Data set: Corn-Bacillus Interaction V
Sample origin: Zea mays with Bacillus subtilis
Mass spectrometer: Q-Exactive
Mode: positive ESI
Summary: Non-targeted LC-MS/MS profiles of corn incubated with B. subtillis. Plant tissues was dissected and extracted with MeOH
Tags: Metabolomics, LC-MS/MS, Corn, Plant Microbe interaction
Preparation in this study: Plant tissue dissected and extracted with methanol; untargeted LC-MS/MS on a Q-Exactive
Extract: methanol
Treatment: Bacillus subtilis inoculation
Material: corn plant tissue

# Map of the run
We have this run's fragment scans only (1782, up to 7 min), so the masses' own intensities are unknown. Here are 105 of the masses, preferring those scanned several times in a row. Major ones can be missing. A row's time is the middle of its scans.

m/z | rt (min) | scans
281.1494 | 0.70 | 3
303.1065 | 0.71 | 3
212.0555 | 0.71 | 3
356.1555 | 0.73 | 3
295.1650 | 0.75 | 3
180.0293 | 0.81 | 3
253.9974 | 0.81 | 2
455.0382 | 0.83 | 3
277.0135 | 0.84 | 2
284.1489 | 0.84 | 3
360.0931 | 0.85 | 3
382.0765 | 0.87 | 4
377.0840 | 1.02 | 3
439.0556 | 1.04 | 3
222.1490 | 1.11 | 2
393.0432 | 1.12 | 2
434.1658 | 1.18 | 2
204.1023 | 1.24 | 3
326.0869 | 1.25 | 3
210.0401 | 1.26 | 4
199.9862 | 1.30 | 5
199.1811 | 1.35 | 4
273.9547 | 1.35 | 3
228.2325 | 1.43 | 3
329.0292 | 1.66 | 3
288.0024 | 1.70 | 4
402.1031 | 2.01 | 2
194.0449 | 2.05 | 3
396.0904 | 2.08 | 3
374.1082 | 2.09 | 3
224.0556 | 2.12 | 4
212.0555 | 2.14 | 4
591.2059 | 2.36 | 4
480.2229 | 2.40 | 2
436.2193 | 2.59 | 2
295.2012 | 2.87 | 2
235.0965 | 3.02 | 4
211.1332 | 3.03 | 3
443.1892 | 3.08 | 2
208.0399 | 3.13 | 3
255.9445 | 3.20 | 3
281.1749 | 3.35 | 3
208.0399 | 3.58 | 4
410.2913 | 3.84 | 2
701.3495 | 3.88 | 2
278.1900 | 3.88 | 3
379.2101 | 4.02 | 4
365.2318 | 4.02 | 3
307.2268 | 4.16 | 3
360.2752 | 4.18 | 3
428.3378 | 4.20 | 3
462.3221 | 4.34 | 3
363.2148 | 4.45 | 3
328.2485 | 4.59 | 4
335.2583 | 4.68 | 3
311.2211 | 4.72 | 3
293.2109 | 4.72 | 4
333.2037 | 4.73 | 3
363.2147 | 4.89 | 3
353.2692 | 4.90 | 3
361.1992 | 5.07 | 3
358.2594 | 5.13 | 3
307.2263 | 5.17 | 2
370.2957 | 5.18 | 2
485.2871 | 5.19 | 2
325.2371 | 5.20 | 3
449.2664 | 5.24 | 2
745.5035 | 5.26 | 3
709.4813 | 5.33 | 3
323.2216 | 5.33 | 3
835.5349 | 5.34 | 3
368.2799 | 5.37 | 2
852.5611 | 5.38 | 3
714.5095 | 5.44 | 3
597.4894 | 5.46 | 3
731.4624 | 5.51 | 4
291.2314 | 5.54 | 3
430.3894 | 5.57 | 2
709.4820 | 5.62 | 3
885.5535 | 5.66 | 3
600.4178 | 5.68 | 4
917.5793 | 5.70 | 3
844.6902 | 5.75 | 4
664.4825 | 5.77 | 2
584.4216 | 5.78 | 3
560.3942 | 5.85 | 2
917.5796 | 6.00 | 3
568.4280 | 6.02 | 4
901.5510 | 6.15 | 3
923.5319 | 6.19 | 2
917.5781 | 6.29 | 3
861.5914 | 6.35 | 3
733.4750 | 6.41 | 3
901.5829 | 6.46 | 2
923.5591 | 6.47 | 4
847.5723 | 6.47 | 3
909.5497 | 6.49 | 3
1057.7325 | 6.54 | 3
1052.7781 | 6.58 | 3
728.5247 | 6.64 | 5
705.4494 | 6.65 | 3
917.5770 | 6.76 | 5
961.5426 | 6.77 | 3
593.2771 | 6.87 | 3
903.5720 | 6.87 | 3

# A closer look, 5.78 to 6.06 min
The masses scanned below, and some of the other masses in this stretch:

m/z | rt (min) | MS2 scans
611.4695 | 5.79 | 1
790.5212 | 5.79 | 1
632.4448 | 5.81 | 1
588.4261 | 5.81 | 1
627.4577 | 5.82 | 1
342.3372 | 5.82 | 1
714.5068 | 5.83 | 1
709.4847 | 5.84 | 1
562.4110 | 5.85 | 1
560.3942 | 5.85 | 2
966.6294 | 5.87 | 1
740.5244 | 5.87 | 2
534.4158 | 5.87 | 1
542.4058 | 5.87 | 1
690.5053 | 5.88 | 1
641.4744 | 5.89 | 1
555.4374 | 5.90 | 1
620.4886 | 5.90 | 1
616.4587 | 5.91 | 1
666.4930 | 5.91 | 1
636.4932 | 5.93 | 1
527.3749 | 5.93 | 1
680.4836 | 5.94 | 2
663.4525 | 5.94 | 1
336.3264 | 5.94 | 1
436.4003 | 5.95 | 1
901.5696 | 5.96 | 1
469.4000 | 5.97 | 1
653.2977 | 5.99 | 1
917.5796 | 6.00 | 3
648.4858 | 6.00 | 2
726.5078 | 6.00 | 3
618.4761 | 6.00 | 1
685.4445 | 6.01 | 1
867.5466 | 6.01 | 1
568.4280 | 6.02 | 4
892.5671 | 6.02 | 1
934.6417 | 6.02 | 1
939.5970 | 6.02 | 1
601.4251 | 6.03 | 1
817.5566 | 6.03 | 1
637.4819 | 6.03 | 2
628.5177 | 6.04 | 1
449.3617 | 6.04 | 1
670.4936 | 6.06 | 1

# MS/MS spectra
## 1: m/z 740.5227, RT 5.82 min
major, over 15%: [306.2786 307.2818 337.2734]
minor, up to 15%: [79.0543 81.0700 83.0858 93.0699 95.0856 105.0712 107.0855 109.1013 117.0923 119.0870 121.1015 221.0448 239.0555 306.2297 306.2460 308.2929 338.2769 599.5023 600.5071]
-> Ion C41H75NO8P+, likely [M+H]+ of C41H74NO8P; structure open. Likely class: Glycerophospholipids. This scan alone may not settle the call.
Peak formulas, by exact mass: 599.5023 C39H67O4+ | 337.2734 C21H37O3+ | 306.2786 C20H36NO+ | 221.0448 C11H9O5+ | 109.1013 C8H13+ | 107.0855 C8H11+ | 95.0856 C7H11+ | 93.0699 C7H9+ | 81.0700 C6H9+

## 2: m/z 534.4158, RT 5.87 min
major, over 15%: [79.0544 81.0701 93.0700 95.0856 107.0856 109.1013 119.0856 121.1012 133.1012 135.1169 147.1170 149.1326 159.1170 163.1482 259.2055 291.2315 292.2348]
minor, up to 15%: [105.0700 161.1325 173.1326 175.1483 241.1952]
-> Tentative composition C32H56NO5+.
Peak formulas, by exact mass: 291.2315 C19H31O2+ | 259.2055 C18H27O+ | 241.1952 C18H25+ | 175.1483 C13H19+ | 173.1326 C13H17+ | 163.1482 C12H19+ | 161.1325 C12H17+ | 159.1170 C12H15+ | 149.1326 C11H17+ | 147.1170 C11H15+ | 135.1169 C10H15+ | 133.1012 C10H13+ | 121.1012 C9H13+ | 119.0856 C9H11+ | 109.1013 C8H13+ | 107.0856 C8H11+ | 105.0700 C8H9+ | 95.0856 C7H11+ | 93.0700 C7H9+ | 81.0701 C6H9+ | 79.0544 C6H7+

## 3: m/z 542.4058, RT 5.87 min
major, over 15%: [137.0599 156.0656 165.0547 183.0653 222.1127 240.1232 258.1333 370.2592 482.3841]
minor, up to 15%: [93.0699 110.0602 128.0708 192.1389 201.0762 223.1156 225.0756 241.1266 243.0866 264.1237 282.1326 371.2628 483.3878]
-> Tentative composition C30H56NO7+. The call may need more than this one scan.
Peak formulas, by exact mass: 482.3841 C28H52NO5+ loss of C2H4O2 | 370.2592 C20H36NO5+ | 282.1326 C14H20NO5+ | 264.1237 C14H18NO4+ | 258.1333 C12H20NO5+ | 243.0866 C11H15O6+ | 240.1232 C12H18NO4+ | 225.0756 C11H13O5+ | 222.1127 C12H16NO3+ | 201.0762 C9H13O5+ | 192.1389 C12H18NO+ | 183.0653 C9H11O4+ | 165.0547 C9H9O3+ | 156.0656 C7H10NO3+ | 137.0599 C8H9O2+ | 93.0699 C7H9+

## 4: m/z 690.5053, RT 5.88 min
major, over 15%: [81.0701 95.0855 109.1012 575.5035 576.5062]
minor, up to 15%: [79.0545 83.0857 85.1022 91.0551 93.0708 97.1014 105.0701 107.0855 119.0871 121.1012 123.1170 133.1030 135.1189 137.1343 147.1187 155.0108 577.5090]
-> The ion is C37H73NO8P+. Likely class: Glycerophospholipids.
Peak formulas, by exact mass: 155.0108 C3H8O5P+ | 123.1170 C9H15+ | 121.1012 C9H13+ | 109.1012 C8H13+ | 107.0855 C8H11+ | 105.0701 C8H9+ | 97.1014 C7H13+ | 95.0855 C7H11+ | 93.0708 C7H9+ | 91.0551 C7H7+ | 85.1022 C6H13+ | 83.0857 C6H11+ | 81.0701 C6H9+ | 79.0545 C6H7+

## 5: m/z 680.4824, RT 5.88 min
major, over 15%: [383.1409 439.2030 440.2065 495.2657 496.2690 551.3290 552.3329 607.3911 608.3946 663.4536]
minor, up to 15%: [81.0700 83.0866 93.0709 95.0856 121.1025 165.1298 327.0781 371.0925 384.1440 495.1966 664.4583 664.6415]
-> [M+NH4]+ of C42H63O4P, probably Tris(2,4-di-tert-butylphenyl)phosphate, CC(C)(C)c1ccc(OP(=O)(Oc2ccc(C(C)(C)C)cc2C(C)(C)C)Oc2ccc(C(C)(C)C)cc2C(C)(C)C)c(C(C)(C)C)c1. Likely class: Organic phosphoric acids and derivatives.
Peak formulas, by exact mass: 663.4536 C42H64O4P+ loss of NH3 | 607.3911 C38H56O4P+ loss of C4H11N | 551.3290 C34H48O4P+ | 495.2657 C30H40O4P+ | 439.2030 C26H32O4P+ | 383.1409 C22H24O4P+ | 327.0781 C18H16O4P+ | 95.0856 C7H11+ | 93.0709 C7H9+ | 83.0866 C6H11+ | 81.0700 C6H9+
Possible structures for C42H63O4P [M+NH4]+ (probability): Tris(2,4-di-tert-butylphenyl)phosphate, CC(C)(C)c1ccc(OP(=O)(Oc2ccc(C(C)(C)C)cc2C(C)(C)C)Oc2ccc(C(C)(C)C)cc2C(C)(C)C)c(C(C)(C)C)c1 83% | not listed 17%

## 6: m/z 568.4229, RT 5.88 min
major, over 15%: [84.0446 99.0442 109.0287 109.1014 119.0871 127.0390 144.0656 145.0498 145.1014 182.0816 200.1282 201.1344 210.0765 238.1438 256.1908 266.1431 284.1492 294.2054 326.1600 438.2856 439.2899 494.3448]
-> Tentative composition C40H55O2+. The selected precursor is its M+1 isotope peak.

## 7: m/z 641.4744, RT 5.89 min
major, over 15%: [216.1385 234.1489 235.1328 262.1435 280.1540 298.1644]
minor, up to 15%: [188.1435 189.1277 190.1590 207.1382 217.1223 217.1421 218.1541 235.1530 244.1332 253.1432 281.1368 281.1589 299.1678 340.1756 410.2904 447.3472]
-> Tentative composition C35H65N2O8+.
Peak formulas, by exact mass: 410.2904 C23H40NO5+ | 340.1756 C17H26NO6+ | 298.1644 C15H24NO5+ | 280.1540 C15H22NO4+ | 262.1435 C15H20NO3+ | 253.1432 C14H21O4+ | 244.1332 C15H18NO2+ | 235.1328 C14H19O3+ | 234.1489 C14H20NO2+ | 218.1541 C14H20NO+ | 217.1223 C14H17O2+ | 216.1385 C14H18NO+ | 207.1382 C13H19O2+ | 190.1590 C13H20N+ | 189.1277 C13H17O+ | 188.1435 C13H18N+

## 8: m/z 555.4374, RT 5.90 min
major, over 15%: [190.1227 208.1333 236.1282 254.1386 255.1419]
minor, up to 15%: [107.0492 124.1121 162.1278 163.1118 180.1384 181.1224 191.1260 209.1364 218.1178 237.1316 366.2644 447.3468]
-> Tentative composition C31H59N2O6+.
Peak formulas, by exact mass: 254.1386 C13H20NO4+ | 236.1282 C13H18NO3+ | 218.1178 C13H16NO2+ | 208.1333 C12H18NO2+ | 190.1227 C12H16NO+ | 181.1224 C11H17O2+ | 163.1118 C11H15O+

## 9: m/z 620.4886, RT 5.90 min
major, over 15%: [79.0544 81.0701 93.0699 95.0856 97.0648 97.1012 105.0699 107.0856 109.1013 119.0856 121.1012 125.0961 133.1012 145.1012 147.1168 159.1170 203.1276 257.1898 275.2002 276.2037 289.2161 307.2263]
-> Tentative composition C37H66NO6+.
Peak formulas, by exact mass: 307.2263 C19H31O3+ | 289.2161 C19H29O2+ | 275.2002 C18H27O2+ | 257.1898 C18H25O+ | 203.1276 C10H19O4+ | 159.1170 C12H15+ | 147.1168 C11H15+ | 145.1012 C11H13+ | 133.1012 C10H13+ | 125.0961 C8H13O+ | 121.1012 C9H13+ | 119.0856 C9H11+ | 109.1013 C8H13+ | 107.0856 C8H11+ | 105.0699 C8H9+ | 97.1012 C7H13+ | 97.0648 C6H9O+ | 95.0856 C7H11+ | 93.0699 C7H9+ | 81.0701 C6H9+ | 79.0544 C6H7+

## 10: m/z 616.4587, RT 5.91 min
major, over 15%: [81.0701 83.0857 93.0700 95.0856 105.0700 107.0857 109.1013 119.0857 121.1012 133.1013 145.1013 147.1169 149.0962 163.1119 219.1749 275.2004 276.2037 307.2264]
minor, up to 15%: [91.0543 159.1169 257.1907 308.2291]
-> Candidate ion formulas, none certain: C37H62NO6+, score 0.57. If C37H62NO6+: fragments: 307.2264 C19H31O3+, 275.2004 C18H27O2+, 257.1907 C18H25O+, 219.1749 C15H23O+, 163.1119 C11H15O+, 159.1169 C12H15+, 149.0962 C10H13O+, 147.1169 C11H15+, 145.1013 C11H13+, 133.1013 C10H13+, 121.1012 C9H13+, 119.0857 C9H11+, 109.1013 C8H13+, 107.0857 C8H11+, 105.0700 C8H9+, 95.0856 C7H11+, 93.0700 C7H9+, 91.0543 C7H7+, 83.0857 C6H11+, 81.0701 C6H9+.

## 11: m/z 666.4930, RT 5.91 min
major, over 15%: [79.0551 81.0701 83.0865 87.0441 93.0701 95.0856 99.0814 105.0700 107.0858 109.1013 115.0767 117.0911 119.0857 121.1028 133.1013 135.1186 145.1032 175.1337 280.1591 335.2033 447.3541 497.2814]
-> Tentative composition C38H68NO8+. This scan alone may not settle the call.
Peak formulas, by exact mass: 175.1337 C9H19O3+ | 133.1013 C10H13+ | 119.0857 C9H11+ | 117.0911 C6H13O2+ | 109.1013 C8H13+ | 107.0858 C8H11+ | 105.0700 C8H9+ | 99.0814 C6H11O+ | 95.0856 C7H11+ | 93.0701 C7H9+ | 87.0441 C4H7O2+ | 83.0865 C6H11+ | 81.0701 C6H9+ | 79.0551 C6H7+

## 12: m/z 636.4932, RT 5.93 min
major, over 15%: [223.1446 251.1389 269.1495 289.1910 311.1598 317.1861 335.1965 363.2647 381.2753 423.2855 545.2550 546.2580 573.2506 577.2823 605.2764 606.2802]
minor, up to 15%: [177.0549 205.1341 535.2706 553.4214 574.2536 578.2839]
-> No confident match or formula.

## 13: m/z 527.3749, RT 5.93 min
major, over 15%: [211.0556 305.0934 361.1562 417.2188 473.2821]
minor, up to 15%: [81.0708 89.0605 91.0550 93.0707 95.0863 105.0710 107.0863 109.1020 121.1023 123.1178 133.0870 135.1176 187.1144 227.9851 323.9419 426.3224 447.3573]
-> Tentative composition C33H51O5+. This scan alone may not settle the call. Some main peaks are unassigned, so the spectrum may be mixed.

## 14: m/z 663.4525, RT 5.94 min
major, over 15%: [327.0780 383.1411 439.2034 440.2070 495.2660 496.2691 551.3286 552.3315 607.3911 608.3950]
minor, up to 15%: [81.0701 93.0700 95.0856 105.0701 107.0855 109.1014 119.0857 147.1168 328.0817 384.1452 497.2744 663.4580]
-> Formula C42H63O4P, ion [M+H]+. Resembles Tris(2,4-di-tert-butylphenyl)phosphate (C(C)(C)(C)c1ccc(OP(=O)(Oc2ccc(C(C)(C)C)cc2C(C)(C)C)Oc2ccc(C(C)(C)C)cc2C(C)(C)C)c(C(C)(C)C)c1) but not peak for peak; possibly an isomer. (Organic acids and derivatives > Organic phosphoric acids and derivatives).
Peak formulas, by exact mass: 663.4580 C42H64O4P+ precursor | 607.3911 C38H56O4P+ loss of C4H8 | 551.3286 C34H48O4P+ | 495.2660 C30H40O4P+ | 439.2034 C26H32O4P+ | 383.1411 C22H24O4P+ | 327.0780 C18H16O4P+

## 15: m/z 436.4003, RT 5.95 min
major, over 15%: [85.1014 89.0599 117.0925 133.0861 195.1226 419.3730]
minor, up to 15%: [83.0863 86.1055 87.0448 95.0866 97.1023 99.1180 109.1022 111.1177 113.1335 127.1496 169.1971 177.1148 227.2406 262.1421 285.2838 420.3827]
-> [M+NH4]+ of C24H50O5; a weak lead is 2-[2-[2-(2-hexadecoxyethoxy)ethoxy]ethoxy]ethanol, CCCCCCCCCCCCCCCCOCCOCCOCCOCCO or something close to it. Likely class: Organooxygen compounds.
Peak formulas, by exact mass: 419.3730 C24H51O5+ loss of NH3 | 195.1226 C8H19O5+ | 113.1335 C8H17+ | 111.1177 C8H15+ | 85.1014 C6H13+ | 83.0863 C6H11+

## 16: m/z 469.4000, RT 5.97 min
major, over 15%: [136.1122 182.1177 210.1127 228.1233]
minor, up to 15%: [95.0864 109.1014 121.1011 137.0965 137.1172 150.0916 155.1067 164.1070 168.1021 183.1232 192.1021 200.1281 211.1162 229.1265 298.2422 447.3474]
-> Candidate ion formulas, none certain: C27H53N2O4+, score 0.58. Top candidate: [M+H]+ of C27H52N2O4. If C27H53N2O4+: fragment formulas: 228.1233 C11H18NO4+, 210.1127 C11H16NO3+, 200.1281 C10H18NO3+, 192.1021 C11H14NO2+, 182.1177 C10H16NO2+, 168.1021 C9H14NO2+, 164.1070 C10H14NO+, 155.1067 C9H15O2+, 150.0916 C9H12NO+, 137.0965 C9H13O+, 136.1122 C9H14N+, 121.1011 C9H13+, 109.1014 C8H13+.

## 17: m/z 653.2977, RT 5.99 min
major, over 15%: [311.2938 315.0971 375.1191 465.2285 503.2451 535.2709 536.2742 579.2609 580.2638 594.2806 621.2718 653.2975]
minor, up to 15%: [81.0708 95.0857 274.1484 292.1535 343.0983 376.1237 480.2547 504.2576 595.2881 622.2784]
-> Tentative composition C37H41N4O7+.
Peak formulas, by exact mass: 653.2975 C37H41N4O7+ precursor | 622.2784 C36H38N4O6+• | 621.2718 C36H37N4O6+ loss of CH4O | 579.2609 C34H35N4O5+ loss of C3H6O2 | 480.2547 C32H34NO3+ | 375.1191 C18H19N2O7+ | 315.0971 C16H15N2O5+ | 292.1535 C16H22NO4+ | 95.0857 C7H11+ | 81.0708 C6H9+
Possible structures for C37H40N4O7 [M+H]+ (probability): C=Cc1c2[nH]c(c1C)C=C1N=C(C(=C(O)C(=O)OC)C3=NC(=CC4=NC(=C2)C(C)=C4CC)C(C)=C3C(=O)OC)C(CCC(=O)OC)C1C 19% | C=CC1=C(C)C2=NC1=CC1=NC(=C(CC)C1=CO)C=C1N=C(C(CC(=O)OC)=C3NC(=C2)C(C)C3CCC(=O)OC)C(C(=O)OC)=C1C 4% | C=Cc1c(C)c2cc3nc(c4c5nc(cc6[nH]c(cc1[nH]2)c(C)c6CC)C(C)=C5C(=O)OC4(OC)C(=O)OC)C(CCC(=O)OC)C3C 4% | not listed 73%

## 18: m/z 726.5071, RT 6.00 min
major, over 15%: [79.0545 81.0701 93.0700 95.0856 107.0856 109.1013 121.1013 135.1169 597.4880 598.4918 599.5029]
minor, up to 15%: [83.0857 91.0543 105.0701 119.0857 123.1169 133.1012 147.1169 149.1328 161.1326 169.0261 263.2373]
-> [M+NH4]+ of C40H69O8P; a weak lead is CCC=CCC=CCC=CCCCCCCCC(=O)OC(COC(=O)CCCCCCCC=CCC=CCCCCC)COP(=O)(O)OC or something close to it. Likely class: Glycerophospholipids.
Peak formulas, by exact mass: 599.5029 C39H67O4+ | 263.2373 C18H31O+ | 169.0261 C4H10O5P+ | 161.1326 C12H17+ | 149.1328 C11H17+ | 147.1169 C11H15+ | 135.1169 C10H15+ | 133.1012 C10H13+ | 123.1169 C9H15+ | 121.1013 C9H13+ | 119.0857 C9H11+ | 109.1013 C8H13+ | 107.0856 C8H11+ | 105.0701 C8H9+ | 95.0856 C7H11+ | 93.0700 C7H9+ | 91.0543 C7H7+ | 83.0857 C6H11+ | 81.0701 C6H9+ | 79.0545 C6H7+

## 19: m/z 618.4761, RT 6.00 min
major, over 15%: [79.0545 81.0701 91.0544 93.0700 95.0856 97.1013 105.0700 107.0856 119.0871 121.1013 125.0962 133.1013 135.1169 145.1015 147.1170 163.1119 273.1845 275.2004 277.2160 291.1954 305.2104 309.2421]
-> Small ions: 163.1119 C11H15O+, 147.1170 C11H15+, 145.1015 C11H13+, 135.1169 C10H15+, 133.1013 C10H13+, 125.0962 C8H13O+, 121.1013 C9H13+, 107.0856 C8H11+, 105.0700 C8H9+, 97.1013 C7H13+, 95.0856 C7H11+, 93.0700 C7H9+, 91.0544 C7H7+, 81.0701 C6H9+, 79.0545 C6H7+. Candidate ion formulas, none certain: C34H68NO6S+, score 0.31.

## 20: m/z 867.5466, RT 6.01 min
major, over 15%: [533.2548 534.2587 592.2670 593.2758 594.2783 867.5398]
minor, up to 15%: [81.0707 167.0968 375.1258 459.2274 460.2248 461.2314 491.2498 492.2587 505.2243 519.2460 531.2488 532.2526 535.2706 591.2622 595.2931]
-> Tentative composition C55H71N4O5+.
Peak formulas, by exact mass: 867.5398 C55H71N4O5+ precursor | 593.2758 C35H37N4O5+ | 592.2670 C35H36N4O5+• | 591.2622 C35H35N4O5+ | 535.2706 C33H35N4O3+ | 533.2548 C33H33N4O3+ | 461.2314 C29H33O5+ | 459.2274 C28H31N2O4+

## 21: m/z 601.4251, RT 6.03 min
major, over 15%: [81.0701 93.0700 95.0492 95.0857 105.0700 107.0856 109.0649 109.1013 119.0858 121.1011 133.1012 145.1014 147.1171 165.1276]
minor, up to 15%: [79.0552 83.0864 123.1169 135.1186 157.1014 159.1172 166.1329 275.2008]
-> The ion is C40H57O4+. Likely class: Prenol lipids.
Peak formulas, by exact mass: 275.2008 C18H27O2+ | 165.1276 C11H17O+ | 159.1172 C12H15+ | 157.1014 C12H13+ | 147.1171 C11H15+ | 145.1014 C11H13+ | 133.1012 C10H13+ | 123.1169 C9H15+ | 121.1011 C9H13+ | 119.0858 C9H11+ | 109.1013 C8H13+ | 109.0649 C7H9O+ | 107.0856 C8H11+ | 105.0700 C8H9+ | 95.0857 C7H11+ | 95.0492 C6H7O+ | 93.0700 C7H9+ | 83.0864 C6H11+ | 81.0701 C6H9+ | 79.0552 C6H7+

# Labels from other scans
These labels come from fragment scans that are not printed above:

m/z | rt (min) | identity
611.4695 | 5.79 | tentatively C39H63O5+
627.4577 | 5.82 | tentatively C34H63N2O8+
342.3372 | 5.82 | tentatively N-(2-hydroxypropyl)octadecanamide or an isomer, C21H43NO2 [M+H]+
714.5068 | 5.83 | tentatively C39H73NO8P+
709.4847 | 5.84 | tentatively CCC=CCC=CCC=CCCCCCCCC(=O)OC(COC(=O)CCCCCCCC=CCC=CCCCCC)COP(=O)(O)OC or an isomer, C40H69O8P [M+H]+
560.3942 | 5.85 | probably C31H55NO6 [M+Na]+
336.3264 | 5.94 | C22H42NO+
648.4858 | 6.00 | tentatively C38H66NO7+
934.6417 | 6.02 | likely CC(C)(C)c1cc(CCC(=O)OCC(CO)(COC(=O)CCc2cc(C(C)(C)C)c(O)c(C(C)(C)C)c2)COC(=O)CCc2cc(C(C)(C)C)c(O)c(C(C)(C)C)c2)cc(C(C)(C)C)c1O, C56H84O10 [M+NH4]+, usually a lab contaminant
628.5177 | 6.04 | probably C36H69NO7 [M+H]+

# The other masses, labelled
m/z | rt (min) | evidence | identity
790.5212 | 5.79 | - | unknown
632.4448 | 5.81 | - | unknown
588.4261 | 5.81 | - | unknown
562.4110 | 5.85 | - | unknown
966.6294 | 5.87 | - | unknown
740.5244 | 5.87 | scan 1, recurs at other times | probably C41H74NO8P [M+H]+ (perhaps background, or a peak's tail)
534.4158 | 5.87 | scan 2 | tentatively C32H56NO5+
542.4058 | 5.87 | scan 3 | tentatively C30H56NO7+
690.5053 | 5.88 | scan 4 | C37H73NO8P+
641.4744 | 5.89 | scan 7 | tentatively C35H65N2O8+
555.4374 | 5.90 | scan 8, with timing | probably [M+NH4]+ of the molecule that gives 560.3942 (C31H55NO6)
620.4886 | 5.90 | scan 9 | tentatively C37H66NO6+
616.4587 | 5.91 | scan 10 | unknown
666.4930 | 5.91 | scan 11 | tentatively C38H68NO8+
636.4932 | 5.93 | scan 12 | unknown
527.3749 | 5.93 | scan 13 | tentatively C33H51O5+ (the spectrum may be mixed)
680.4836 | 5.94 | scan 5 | likely Tris(2,4-di-tert-butylphenyl)phosphate, C42H63O4P [M+NH4]+, usually a lab contaminant
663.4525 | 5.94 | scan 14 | tentatively Tris(2,4-di-tert-butylphenyl)phosphate or an isomer, C42H63O4P [M+H]+, usually a lab contaminant
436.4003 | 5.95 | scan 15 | tentatively 2-[2-[2-(2-hexadecoxyethoxy)ethoxy]ethoxy]ethanol or an isomer, C24H50O5 [M+NH4]+, usually a lab contaminant
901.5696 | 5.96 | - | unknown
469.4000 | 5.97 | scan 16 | unknown
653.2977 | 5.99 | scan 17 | tentatively C37H41N4O7+
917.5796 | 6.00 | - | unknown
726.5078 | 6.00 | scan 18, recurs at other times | tentatively CCC=CCC=CCC=CCCCCCCCC(=O)OC(COC(=O)CCCCCCCC=CCC=CCCCCC)COP(=O)(O)OC or an isomer, C40H69O8P [M+NH4]+ (perhaps background, or a peak's tail)
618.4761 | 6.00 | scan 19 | unknown
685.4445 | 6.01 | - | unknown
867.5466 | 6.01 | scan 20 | tentatively C55H71N4O5+
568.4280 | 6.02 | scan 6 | perhaps an isotope peak of C40H55O2+
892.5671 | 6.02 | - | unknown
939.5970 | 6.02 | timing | probably [M+Na]+ of the molecule that gives 934.6417 (C56H84O10), usually a lab contaminant
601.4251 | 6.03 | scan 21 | C40H57O4+
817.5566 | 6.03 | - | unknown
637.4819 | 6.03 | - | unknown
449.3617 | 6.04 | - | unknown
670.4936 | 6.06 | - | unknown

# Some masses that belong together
- At 5.85 min, 2 masses probably come from one molecule, C31H55NO6: 560.3942 [M+Na]+ and 555.4374 [M+NH4]+.
- At 6.02 min, 2 masses probably come from one molecule, likely CC(C)(C)c1cc(CCC(=O)OCC(CO)(COC(=O)CCc2cc(C(C)(C)C)c(O)c(C(C)(C)C)c2)COC(=O)CCc2cc(C(C)(C)C)c(O)c(C(C)(C)C)c2)cc(C(C)(C)C)c1O (C56H84O10), usually a lab contaminant: 934.6417 [M+NH4]+ and 939.5970 [M+Na]+.